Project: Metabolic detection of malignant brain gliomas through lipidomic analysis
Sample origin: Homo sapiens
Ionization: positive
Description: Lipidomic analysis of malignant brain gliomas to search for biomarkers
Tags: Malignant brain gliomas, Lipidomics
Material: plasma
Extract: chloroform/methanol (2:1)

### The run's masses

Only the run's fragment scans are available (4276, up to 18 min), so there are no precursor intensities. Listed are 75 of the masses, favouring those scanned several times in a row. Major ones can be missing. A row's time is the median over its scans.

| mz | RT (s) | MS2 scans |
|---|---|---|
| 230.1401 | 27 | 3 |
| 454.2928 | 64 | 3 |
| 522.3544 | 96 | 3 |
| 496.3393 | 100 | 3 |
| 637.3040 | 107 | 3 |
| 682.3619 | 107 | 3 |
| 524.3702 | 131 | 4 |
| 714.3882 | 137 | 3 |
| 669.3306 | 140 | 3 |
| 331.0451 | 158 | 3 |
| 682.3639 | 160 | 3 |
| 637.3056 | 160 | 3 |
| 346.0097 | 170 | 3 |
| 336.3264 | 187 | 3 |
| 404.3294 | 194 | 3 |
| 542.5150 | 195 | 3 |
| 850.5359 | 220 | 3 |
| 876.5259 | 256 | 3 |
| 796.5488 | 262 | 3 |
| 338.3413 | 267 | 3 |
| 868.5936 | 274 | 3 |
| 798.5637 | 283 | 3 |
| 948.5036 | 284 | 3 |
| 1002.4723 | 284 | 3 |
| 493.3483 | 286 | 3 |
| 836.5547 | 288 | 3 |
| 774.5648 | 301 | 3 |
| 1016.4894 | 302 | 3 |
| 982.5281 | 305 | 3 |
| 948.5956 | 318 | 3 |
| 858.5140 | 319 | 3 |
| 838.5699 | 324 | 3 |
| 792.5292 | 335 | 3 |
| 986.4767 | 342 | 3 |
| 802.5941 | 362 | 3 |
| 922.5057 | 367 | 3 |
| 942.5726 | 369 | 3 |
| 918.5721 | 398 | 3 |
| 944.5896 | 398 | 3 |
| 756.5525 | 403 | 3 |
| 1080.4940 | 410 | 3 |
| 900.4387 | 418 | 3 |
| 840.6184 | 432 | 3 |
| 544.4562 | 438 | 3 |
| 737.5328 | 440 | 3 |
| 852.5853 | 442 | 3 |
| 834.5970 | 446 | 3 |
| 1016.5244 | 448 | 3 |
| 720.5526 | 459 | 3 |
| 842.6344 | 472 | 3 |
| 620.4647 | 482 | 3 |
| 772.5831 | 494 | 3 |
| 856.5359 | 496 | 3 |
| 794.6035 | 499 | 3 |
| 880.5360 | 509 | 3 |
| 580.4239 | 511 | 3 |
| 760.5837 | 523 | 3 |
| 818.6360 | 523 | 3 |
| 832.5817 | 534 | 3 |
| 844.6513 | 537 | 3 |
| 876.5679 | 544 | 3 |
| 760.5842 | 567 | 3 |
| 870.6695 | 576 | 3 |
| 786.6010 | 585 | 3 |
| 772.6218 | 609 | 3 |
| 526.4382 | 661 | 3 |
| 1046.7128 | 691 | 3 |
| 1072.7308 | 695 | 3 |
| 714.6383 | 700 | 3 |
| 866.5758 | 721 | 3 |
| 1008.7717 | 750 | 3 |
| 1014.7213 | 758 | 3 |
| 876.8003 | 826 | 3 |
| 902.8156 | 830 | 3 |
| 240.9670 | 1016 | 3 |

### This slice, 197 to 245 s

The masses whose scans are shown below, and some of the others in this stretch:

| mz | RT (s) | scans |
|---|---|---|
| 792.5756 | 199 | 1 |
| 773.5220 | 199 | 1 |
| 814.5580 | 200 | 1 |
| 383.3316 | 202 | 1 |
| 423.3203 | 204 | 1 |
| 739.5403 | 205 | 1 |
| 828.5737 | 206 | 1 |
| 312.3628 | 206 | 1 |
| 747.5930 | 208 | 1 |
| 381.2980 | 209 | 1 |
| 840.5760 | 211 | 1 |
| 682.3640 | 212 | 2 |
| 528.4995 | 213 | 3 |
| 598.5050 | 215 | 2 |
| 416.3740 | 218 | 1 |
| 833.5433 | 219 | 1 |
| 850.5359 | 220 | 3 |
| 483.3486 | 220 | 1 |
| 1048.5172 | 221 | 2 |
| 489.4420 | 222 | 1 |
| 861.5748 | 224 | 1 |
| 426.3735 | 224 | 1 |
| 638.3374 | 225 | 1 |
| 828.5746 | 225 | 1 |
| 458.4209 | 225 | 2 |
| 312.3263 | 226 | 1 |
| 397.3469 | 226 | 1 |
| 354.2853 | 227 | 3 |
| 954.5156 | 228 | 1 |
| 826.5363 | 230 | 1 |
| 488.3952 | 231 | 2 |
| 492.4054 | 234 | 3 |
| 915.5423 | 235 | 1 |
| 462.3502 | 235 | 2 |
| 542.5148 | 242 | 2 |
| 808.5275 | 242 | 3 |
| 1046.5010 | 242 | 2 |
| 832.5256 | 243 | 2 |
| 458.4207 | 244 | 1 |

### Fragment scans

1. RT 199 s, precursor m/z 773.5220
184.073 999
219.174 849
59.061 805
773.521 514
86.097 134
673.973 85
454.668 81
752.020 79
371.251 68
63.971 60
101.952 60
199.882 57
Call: Low-mass fragments fit 86.097 C5H12N+, 59.061 C2H7N2+. No formula scored well. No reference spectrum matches.

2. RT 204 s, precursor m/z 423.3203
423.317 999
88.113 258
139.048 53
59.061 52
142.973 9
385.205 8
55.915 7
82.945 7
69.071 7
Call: Low-mass fragments fit 88.113 C5H14N+, 59.061 C2H7N2+. Tentative formulas, best first: C24H43N2O4+, score 0.35. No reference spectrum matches.

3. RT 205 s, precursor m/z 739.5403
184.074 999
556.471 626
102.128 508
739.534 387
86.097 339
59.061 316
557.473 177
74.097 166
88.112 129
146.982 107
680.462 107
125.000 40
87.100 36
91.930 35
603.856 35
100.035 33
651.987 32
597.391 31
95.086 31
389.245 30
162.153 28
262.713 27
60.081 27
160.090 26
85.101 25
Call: The ion is C39H77N2NaO7P+. Estimated probability 0.96. Likely class: Sphingolipids.

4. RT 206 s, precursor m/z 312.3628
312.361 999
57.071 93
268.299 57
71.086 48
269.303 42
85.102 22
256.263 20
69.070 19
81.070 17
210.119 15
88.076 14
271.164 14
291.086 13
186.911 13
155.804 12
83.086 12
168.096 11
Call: The ion is C21H46N+. Estimated probability 0.99. Likely class: Organonitrogen compounds.

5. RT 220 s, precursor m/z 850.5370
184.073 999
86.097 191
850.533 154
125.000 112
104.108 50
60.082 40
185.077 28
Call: Level 3: PC 42:12 | C50H76NO8P | [M+H]+. Only the total of carbons and double bonds is known.

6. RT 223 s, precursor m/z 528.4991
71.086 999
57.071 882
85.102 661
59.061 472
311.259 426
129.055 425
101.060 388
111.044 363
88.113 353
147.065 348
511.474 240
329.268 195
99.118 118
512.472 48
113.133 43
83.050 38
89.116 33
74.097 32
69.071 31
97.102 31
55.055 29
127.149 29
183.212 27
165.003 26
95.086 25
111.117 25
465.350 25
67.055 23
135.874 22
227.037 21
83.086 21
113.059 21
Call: The ion is C32H66NO4+. Estimated probability 0.95. Likely class: Fatty Acyls.

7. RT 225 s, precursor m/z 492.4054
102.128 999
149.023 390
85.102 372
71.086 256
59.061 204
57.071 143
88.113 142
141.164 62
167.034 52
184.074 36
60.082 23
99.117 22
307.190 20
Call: The ion is C30H54NO4+. Estimated probability 0.97. Likely class: Benzene and substituted derivatives.

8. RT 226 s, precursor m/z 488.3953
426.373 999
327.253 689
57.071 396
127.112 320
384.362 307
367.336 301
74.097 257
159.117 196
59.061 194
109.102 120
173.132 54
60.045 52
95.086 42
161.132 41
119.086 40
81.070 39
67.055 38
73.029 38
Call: The ion is C27H54NO6+. Estimated probability 0.96. Likely class: Glycerolipids.

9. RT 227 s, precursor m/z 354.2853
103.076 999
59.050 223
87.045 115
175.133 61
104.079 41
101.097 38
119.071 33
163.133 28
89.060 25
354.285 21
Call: Ion C17H40NO6+, likely [M+NH4]+ of C17H36O6; structure open. Estimated probability 0.95. Likely class: Organooxygen compounds.
Ranked candidates for C17H36O6 [M+NH4]+:
  CCCCOCCOCCOCOCCOCCOCCCC 42%
  something else 58%

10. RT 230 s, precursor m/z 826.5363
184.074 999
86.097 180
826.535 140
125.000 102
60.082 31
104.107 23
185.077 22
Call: Lipid: PC 40:10 (C48H76NO8P, [M+H]+).

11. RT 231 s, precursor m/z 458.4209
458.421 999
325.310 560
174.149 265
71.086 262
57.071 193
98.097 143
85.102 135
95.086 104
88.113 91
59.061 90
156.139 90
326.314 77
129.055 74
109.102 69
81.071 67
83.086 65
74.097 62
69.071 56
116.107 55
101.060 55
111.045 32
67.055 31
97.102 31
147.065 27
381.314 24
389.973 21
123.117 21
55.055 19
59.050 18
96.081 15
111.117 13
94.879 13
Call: The ion is C27H56NO4+. Estimated probability 0.98. Likely class: Fatty Acyls.

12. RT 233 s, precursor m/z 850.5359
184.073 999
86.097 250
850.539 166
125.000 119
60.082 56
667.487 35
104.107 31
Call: Lipid: PC 42:12 (C50H76NO8P, [M+H]+).

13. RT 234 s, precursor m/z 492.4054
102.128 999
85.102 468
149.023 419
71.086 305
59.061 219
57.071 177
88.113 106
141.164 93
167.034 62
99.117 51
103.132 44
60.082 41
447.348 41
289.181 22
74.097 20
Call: The ion is C30H54NO4+. Estimated probability 0.97. Likely class: Benzene and substituted derivatives.

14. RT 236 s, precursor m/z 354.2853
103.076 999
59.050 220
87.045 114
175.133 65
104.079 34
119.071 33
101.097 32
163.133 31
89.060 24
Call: Ion C17H40NO6+, likely [M+NH4]+ of C17H36O6; structure open. Estimated probability 0.95. Likely class: Organooxygen compounds.
Ranked candidates for C17H36O6 [M+NH4]+:
  CCCCOCCOCCOCOCCOCCOCCCC 42%
  something else 58%

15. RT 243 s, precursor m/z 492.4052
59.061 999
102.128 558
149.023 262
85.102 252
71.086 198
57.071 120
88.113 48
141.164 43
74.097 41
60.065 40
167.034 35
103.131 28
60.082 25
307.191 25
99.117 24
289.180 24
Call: The ion is C30H54NO4+. Estimated probability 0.97. Likely class: Benzene and substituted derivatives.

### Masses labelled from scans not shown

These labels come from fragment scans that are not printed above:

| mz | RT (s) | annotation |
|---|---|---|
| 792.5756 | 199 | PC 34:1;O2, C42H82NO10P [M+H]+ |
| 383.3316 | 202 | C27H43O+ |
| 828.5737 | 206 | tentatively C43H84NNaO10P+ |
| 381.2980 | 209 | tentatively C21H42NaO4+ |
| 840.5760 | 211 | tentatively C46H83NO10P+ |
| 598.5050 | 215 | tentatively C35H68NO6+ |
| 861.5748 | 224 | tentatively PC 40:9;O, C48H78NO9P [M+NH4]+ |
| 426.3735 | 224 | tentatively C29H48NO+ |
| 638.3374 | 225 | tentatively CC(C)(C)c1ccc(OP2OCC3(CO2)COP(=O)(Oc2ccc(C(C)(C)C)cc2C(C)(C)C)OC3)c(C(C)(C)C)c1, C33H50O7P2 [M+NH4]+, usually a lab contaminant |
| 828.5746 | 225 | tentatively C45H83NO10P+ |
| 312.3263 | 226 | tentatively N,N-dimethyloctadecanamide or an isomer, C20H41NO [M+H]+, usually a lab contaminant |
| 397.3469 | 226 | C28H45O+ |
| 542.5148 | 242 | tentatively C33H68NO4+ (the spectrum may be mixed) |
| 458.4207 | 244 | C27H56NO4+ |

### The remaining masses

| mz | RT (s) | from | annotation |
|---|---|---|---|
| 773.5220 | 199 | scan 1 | unlabelled |
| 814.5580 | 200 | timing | probably [M+Na]+ of the molecule that gives 792.5756 (PC 34:1;O2) |
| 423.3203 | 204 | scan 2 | unlabelled |
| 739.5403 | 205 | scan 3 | C39H77N2NaO7P+ |
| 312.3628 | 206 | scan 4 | C21H46N+ |
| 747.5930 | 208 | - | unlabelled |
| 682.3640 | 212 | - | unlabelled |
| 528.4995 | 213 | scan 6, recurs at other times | C32H66NO4+ (perhaps background, or a peak's tail) |
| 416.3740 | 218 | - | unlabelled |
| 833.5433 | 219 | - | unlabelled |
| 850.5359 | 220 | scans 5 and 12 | PC 42:12, C50H76NO8P [M+H]+ |
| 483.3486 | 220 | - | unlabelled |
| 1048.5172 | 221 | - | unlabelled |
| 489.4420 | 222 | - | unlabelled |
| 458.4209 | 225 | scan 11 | C27H56NO4+ |
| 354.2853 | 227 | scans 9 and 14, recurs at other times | probably C17H36O6 [M+NH4]+ (perhaps background, or a peak's tail) |
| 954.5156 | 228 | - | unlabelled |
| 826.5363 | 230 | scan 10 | PC 40:10, C48H76NO8P [M+H]+ |
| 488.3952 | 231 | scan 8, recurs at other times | C27H54NO6+ (perhaps background, or a peak's tail) |
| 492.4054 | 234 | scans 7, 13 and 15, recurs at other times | C30H54NO4+ (perhaps background, or a peak's tail) |
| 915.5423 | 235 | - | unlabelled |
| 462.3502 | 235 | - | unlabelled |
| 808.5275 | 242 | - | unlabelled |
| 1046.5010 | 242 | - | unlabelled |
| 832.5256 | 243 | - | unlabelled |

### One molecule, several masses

- At 199 s, 2 masses probably come from one molecule, PC 34:1;O2 (C42H82NO10P): 792.5756 [M+H]+ and 814.5580 [M+Na]+.